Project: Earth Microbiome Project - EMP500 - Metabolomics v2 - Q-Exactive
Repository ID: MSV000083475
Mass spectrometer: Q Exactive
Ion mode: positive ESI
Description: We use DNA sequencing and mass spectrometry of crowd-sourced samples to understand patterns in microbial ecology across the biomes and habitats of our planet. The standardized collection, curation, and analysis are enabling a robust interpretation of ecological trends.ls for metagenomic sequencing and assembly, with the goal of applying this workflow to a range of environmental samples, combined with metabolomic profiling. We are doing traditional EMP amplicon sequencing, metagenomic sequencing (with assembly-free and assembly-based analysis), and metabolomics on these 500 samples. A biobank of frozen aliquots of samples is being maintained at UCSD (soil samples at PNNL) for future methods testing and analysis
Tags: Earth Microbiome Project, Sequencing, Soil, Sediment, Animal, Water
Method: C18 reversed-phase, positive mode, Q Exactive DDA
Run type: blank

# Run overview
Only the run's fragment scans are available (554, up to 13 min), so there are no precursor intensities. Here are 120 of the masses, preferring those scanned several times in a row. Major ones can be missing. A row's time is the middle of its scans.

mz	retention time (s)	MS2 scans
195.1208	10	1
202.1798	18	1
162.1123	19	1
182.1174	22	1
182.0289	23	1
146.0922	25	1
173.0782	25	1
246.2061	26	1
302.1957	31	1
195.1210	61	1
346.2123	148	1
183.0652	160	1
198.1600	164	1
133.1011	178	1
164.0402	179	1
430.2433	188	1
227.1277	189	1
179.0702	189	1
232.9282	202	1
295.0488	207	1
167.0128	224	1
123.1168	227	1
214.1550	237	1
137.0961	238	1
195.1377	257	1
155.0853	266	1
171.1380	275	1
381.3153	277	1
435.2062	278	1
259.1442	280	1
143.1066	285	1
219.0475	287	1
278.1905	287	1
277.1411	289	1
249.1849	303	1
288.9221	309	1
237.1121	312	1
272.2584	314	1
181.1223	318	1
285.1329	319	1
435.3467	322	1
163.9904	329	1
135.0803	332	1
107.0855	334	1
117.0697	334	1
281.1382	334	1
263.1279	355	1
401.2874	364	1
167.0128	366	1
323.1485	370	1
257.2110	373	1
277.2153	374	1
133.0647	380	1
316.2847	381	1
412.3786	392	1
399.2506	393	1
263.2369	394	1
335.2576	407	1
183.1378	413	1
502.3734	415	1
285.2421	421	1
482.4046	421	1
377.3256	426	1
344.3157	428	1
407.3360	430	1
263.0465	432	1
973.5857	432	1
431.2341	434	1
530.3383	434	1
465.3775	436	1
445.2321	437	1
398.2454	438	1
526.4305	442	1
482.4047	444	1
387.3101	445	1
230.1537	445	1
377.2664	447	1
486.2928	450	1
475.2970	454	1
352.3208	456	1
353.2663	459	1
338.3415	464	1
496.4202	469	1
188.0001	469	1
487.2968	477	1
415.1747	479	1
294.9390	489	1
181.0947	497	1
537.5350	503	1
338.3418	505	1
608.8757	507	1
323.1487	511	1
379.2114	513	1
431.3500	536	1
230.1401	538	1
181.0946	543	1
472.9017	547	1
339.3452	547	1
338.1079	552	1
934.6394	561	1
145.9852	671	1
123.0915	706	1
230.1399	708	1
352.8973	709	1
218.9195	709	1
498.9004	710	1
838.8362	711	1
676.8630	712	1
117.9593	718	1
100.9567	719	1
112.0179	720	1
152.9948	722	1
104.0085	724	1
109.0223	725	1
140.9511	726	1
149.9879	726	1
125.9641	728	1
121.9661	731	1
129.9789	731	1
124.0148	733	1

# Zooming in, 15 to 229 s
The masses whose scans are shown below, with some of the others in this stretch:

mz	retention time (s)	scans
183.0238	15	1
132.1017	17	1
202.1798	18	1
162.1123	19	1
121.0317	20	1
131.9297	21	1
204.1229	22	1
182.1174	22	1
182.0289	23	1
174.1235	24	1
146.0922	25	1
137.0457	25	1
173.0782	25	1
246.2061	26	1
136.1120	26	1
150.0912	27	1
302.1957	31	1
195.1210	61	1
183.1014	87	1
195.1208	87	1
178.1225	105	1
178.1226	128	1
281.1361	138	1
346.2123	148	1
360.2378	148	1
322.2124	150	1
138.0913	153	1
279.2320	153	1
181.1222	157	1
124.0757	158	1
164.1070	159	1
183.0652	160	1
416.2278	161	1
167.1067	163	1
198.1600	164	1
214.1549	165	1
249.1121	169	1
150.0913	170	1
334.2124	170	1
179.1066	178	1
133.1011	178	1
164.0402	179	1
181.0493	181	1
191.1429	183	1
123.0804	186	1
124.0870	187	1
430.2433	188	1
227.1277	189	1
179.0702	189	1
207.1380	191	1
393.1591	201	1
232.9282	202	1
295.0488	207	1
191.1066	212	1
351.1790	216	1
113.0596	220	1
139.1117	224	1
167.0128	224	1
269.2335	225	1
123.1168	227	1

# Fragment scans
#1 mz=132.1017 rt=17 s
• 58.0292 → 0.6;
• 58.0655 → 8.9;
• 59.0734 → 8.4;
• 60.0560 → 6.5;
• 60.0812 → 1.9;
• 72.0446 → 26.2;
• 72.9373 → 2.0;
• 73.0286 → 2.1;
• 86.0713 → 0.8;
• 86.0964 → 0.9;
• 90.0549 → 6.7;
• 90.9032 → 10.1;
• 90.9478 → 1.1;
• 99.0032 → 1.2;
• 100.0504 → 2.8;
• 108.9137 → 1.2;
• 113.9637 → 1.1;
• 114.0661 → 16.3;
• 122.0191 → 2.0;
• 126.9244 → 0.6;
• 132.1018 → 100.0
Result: Fragment formulas: 90.0549 C3H8NO2+, 73.0286 C3H5O2+, 72.0446 C3H6NO+, 60.0812 C3H10N+, 58.0655 C3H8N+. Ion C6H14NO2+, likely [M+H]+ of C6H13NO2; structure open. Confidence 0.91.

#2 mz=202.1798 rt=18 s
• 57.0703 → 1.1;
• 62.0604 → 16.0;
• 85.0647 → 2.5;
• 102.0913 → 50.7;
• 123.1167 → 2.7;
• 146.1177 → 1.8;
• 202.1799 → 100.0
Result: 4-Hydroxy-1-(2-hydroxyethyl)-2,2,6,6-tetramethylpiperidine, C11H23NO2, [M+H]+, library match (level 2). SMILES CC1(C)CC(O)CC(C)(C)N1CCO

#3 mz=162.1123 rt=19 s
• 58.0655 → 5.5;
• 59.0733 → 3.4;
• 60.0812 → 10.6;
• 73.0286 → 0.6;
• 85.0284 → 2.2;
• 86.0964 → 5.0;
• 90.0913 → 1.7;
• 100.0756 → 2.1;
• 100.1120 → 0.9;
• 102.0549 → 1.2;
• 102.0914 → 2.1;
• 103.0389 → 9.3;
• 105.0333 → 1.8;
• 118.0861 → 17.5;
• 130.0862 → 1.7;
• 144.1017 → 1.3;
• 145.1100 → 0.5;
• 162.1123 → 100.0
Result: Composition C7H16NO3+; not identified further. Confidence 1.00.

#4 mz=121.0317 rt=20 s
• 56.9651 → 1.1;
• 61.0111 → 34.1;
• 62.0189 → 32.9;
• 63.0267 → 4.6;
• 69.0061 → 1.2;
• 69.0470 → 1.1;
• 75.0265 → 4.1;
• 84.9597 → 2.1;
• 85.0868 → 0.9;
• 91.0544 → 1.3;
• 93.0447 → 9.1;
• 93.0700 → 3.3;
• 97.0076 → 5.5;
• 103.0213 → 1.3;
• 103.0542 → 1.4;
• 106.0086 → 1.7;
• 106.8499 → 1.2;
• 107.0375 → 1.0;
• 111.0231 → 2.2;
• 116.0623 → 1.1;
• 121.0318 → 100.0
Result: Losses from the precursor: CH2O2 to 75.0265, C2H4O2 to 61.0111. Ion formula probably C4H9O2S+. This spectrum alone may not be enough to confirm it. Confidence 0.83.

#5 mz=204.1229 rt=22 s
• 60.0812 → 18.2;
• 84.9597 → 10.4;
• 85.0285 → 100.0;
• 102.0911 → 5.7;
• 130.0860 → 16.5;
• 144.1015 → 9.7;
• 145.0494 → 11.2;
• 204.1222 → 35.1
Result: Composition C9H18NO4+; not identified further. Confidence 1.00.

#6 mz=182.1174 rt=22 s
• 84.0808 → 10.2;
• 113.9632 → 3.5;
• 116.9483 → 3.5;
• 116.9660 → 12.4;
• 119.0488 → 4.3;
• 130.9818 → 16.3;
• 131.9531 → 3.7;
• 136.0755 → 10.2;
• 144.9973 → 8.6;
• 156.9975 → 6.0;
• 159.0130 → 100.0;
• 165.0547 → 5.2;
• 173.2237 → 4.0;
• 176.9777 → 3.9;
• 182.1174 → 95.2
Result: Losses from the precursor: C2H6O to 136.0755. Composition C10H16NO2+; not identified further. A better scan would help confirm this. Some main peaks are unassigned, so the spectrum may be mixed.

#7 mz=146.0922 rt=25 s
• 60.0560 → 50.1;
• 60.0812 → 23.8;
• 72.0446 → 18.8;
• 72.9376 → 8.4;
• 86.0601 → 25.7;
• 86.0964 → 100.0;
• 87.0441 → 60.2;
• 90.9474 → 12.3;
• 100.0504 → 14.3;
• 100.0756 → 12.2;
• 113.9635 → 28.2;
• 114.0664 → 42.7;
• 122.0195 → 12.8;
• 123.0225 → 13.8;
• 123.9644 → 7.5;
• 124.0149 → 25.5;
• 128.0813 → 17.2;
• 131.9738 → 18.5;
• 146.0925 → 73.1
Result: Losses from the precursor: H2O to 128.0813, CH4O to 114.0664, C2H6O to 100.0504. Ion C5H12N3O2+, likely [M+H]+ of C5H11N3O2; structure open. Confidence 0.97.
Candidates for C5H11N3O2 [M+H]+, with the chance of each:
- 4-guanidinobutanoic acid, NC(N)=NCCCC(=O)O 23%
- 4-(hydrazinylmethylideneamino)butanoic acid, NN=CNCCCC(=O)O 11%
- other 66%

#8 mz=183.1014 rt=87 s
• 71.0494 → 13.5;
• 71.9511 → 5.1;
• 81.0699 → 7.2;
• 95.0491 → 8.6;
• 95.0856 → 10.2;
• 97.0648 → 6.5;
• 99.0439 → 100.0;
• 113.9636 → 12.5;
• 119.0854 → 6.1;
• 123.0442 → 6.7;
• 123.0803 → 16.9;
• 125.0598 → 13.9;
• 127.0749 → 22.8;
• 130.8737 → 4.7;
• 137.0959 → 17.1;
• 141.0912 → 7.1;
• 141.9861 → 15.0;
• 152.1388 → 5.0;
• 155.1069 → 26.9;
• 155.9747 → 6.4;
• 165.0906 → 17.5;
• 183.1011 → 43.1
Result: Composition C10H15O3+; not identified further. Confidence 1.00.

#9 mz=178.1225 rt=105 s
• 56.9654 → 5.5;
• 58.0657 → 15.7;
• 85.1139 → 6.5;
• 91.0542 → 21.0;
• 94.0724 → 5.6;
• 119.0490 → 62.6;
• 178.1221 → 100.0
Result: Peaks explained: 119.0490 C8H7O+, 91.0542 C7H7+, 58.0657 C3H8N+. Composition C11H16NO+; not identified further. Confidence 1.00.
Candidates for C11H16NO [M]+, with the chance of each:
- (3-formylphenyl)methyl-trimethylazanium, C[N+](C)(C)Cc1cccc(C=O)c1 34%
- (2-formylphenyl)methyl-trimethylazanium, C[N+](C)(C)Cc1ccccc1C=O 27%
- trimethyl(phenacyl)azanium, C[N+](C)(C)CC(=O)c1ccccc1 16%
- (4-formylphenyl)methyl-trimethylazanium, C[N+](C)(C)Cc1ccc(C=O)cc1 4%
- other 19%

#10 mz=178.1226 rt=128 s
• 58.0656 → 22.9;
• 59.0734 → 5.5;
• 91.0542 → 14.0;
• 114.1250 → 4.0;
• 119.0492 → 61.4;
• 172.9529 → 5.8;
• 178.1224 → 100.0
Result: Fragment formulas: 119.0492 C8H7O+, 58.0656 C3H8N+. Composition C11H16NO+; not identified further. Confidence 1.00. Likely class: Benzene and substituted derivatives.
Candidates for C11H16NO [M]+, with the chance of each:
- (3-formylphenyl)methyl-trimethylazanium, C[N+](C)(C)Cc1cccc(C=O)c1 34%
- (2-formylphenyl)methyl-trimethylazanium, C[N+](C)(C)Cc1ccccc1C=O 27%
- trimethyl(phenacyl)azanium, C[N+](C)(C)CC(=O)c1ccccc1 16%
- (4-formylphenyl)methyl-trimethylazanium, C[N+](C)(C)Cc1ccc(C=O)cc1 4%
- other 19%

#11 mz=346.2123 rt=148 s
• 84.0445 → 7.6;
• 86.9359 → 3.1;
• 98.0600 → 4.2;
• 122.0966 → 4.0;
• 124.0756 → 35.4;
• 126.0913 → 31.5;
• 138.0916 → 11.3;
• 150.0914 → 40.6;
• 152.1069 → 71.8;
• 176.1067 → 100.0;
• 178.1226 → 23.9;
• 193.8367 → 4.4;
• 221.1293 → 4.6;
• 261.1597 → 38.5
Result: Fragments: 176.1067 C11H14NO+, 152.1069 C9H14NO+, 150.0914 C9H12NO+. Ion formula probably C19H28N3O3+. Confidence 0.60.

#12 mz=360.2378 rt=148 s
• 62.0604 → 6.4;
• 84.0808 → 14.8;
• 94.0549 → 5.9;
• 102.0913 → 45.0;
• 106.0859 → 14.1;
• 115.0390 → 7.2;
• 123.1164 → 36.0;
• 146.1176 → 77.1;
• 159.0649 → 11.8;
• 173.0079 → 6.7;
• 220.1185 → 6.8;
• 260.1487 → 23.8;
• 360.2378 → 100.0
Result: Composition C18H34NO6+; not identified further. Confidence 0.99.

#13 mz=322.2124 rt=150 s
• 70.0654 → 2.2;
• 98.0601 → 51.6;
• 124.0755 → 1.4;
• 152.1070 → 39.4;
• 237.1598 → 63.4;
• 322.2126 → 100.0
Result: Fragment formulas: 237.1598 C13H21N2O2+, 98.0601 C5H8NO+. Ion C17H28N3O3+, likely [M+H]+ of C17H27N3O3; structure open. Confidence 0.73.

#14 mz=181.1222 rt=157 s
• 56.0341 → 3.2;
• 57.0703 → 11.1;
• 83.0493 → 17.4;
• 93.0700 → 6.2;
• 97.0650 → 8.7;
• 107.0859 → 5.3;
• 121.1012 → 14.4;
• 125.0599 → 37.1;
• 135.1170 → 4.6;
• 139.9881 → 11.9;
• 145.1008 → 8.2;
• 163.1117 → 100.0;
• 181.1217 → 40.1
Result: Ion C11H17O2+, likely [M+H]+ of C11H16O2; structure open. Confidence 0.94.
Candidates for C11H16O2 [M+H]+, with the chance of each:
- 3-methyl-1-(7-oxabicyclo[2.2.1]heptan-2-yl)but-2-en-1-one, CC(C)=CC(=O)C1CC2CCC1O2 9%
- 2,2-dimethyl-5,6,7,8-tetrahydro-3H-chromen-4-one, CC1(C)CC(=O)C2=C(CCCC2)O1 6%
- CC(C)=CC(=O)CC1CCCC1=O (in silico) 3%
- other 82%

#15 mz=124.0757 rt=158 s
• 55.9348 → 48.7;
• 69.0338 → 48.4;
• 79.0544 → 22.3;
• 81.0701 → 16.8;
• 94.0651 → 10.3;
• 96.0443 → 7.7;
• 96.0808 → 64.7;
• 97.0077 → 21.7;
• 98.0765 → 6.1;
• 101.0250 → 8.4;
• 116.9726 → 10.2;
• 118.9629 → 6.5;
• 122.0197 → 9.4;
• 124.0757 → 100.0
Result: Assigned ions: 96.0808 C6H10N+, 79.0544 C6H7+, 69.0338 C4H5O+. Composition C7H10NO+; not identified further. Confidence 1.00.

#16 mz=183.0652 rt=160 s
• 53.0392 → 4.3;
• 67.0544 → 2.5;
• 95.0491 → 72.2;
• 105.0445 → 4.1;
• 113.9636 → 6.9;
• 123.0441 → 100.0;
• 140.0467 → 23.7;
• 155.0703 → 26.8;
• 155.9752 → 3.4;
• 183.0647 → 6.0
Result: [M+H]+, C9H10O4, COc1cc(C=O)cc(OC)c1O, Syringaldehyde [level 2]

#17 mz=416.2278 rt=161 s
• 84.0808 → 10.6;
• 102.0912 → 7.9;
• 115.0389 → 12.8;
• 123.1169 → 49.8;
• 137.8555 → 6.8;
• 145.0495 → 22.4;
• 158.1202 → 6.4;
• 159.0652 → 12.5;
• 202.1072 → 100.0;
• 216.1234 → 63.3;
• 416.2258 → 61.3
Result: Ion C20H34NO8+, likely [M+H]+ of C20H33NO8; structure open. Confidence 0.93.

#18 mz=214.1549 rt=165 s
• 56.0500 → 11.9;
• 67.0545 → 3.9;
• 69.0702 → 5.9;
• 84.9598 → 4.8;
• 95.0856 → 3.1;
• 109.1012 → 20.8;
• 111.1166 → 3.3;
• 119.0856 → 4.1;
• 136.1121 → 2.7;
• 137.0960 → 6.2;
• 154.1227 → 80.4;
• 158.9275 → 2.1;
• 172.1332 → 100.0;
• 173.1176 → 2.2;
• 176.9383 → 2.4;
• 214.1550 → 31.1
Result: Peaks explained: 172.1332 C9H18NO2+, 154.1227 C9H16NO+, 137.0960 C9H13O+, 109.1012 C8H13+, 69.0702 C5H9+, 56.0500 C3H6N+. Composition C10H20N3O2+; not identified further. Confidence 0.99.

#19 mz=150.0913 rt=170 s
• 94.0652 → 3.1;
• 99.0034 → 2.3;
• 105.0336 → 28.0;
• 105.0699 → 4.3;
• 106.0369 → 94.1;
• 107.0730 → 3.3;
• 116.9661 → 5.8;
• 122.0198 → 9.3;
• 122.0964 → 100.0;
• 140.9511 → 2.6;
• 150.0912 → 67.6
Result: Fragments: 122.0964 C8H12N+, 105.0699 C8H9+, 105.0336 C7H5O+. Composition C9H12NO+; not identified further. Confidence 0.98.

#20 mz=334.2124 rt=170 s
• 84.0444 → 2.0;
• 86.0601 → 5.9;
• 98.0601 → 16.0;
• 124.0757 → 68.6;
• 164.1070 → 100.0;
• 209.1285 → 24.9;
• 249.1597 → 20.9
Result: Ion C18H28N3O3+, likely [M+H]+ of C18H27N3O3; structure open. Confidence 0.92.
Candidates for C18H27N3O3 [M+H]+, with the chance of each:
- O=C1CCCN1C=CCC(CCN1CCCC1=O)N1CCCC1=O (in silico) 7%
- O=C1CCCN1C1CC(N2CCCC2=O)CC(N2CCCC2=O)C1 (in silico) 3%
- other 90%

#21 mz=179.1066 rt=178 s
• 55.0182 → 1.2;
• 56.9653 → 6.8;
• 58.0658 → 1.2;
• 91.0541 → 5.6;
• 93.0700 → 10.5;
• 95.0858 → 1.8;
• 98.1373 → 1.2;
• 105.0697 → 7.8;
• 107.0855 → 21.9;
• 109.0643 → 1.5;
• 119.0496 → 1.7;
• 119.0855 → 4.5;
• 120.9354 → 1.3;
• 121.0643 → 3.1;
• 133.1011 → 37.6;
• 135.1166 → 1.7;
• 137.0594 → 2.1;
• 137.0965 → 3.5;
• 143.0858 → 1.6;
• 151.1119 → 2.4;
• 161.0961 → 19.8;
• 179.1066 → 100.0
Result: Composition C11H15O2+; not identified further. Confidence 1.00.

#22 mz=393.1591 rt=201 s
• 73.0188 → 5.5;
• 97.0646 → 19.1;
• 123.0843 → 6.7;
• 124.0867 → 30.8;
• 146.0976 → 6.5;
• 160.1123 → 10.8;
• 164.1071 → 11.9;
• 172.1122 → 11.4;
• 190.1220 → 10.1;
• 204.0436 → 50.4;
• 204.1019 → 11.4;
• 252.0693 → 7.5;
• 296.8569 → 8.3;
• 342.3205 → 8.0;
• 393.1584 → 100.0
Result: Fragments with one fitting formula: 172.1122 C12H14N+, 164.1071 C10H14NO+, 160.1123 C11H14N+, 124.0867 C6H10N3+, 97.0646 C6H9O+. Candidate ion formulas, none certain: C18H25N4O4S+, score 0.32.

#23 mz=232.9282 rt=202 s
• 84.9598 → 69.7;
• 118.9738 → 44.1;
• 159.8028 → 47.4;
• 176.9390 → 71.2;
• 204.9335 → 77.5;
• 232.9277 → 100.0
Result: Reads as inorganic or metal-containing ion. Confidence 0.65.

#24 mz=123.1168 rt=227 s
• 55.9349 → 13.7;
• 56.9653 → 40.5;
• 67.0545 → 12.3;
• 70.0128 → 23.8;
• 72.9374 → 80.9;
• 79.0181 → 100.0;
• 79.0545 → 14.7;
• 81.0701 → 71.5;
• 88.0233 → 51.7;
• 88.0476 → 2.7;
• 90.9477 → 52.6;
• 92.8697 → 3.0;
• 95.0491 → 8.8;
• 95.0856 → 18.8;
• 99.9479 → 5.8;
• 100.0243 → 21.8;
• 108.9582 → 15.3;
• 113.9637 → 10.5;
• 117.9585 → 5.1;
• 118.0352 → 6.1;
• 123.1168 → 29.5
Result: Losses from the precursor: C2H4 to 95.0856, C3H6 to 81.0701, C4H8 to 67.0545. Composition C9H15+; not identified further. Some main peaks are unassigned, so the spectrum may be mixed.

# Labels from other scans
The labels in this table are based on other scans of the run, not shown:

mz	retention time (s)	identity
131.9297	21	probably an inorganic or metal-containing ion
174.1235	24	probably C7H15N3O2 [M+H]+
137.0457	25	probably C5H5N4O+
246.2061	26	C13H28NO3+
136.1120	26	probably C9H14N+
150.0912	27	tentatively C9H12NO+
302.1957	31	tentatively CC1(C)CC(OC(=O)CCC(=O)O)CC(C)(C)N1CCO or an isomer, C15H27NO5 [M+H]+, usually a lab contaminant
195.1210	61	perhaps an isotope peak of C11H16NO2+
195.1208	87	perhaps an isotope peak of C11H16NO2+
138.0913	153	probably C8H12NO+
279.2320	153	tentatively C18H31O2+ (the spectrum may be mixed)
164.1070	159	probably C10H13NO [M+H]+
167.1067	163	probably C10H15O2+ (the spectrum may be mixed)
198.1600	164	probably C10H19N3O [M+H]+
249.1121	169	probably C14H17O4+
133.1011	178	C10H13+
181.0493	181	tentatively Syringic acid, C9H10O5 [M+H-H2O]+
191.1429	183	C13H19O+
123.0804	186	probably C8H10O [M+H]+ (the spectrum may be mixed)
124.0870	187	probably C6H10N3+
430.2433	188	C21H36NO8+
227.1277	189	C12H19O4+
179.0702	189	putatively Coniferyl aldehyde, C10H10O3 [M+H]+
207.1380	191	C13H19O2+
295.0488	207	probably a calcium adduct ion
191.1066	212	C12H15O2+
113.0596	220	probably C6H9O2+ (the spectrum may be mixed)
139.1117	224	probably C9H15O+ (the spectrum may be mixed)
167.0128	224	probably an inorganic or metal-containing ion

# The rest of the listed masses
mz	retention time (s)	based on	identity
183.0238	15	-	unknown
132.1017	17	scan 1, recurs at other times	probably C6H13NO2 [M+H]+ (perhaps background, or a peak's tail)
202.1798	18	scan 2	putatively 4-Hydroxy-1-(2-hydroxyethyl)-2,2,6,6-tetramethylpiperidine, C11H23NO2 [M+H]+, usually a lab contaminant
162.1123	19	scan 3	C7H16NO3+
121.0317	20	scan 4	tentatively C4H9O2S+
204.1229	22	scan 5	C9H18NO4+
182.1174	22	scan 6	probably C10H16NO2+ (the spectrum may be mixed)
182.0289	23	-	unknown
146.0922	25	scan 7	probably C5H11N3O2 [M+H]+
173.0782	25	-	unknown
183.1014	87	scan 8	C10H15O3+
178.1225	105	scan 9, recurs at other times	C11H16NO+ (perhaps background, or a peak's tail)
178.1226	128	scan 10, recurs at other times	C11H16NO+ (perhaps background, or a peak's tail)
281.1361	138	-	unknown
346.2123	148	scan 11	tentatively C19H28N3O3+
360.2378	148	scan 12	C18H34NO6+
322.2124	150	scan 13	probably C17H27N3O3 [M+H]+
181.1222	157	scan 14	probably C11H16O2 [M+H]+
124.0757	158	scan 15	C7H10NO+
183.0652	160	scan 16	putatively Syringaldehyde, C9H10O4 [M+H]+
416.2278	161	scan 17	probably C20H33NO8 [M+H]+
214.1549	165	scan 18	C10H20N3O2+
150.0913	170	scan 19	C9H12NO+
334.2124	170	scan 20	probably C18H27N3O3 [M+H]+
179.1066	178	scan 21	C11H15O2+
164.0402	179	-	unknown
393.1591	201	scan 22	unknown
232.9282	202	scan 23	probably an inorganic or metal-containing ion
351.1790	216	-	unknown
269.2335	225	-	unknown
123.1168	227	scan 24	probably C9H15+ (the spectrum may be mixed)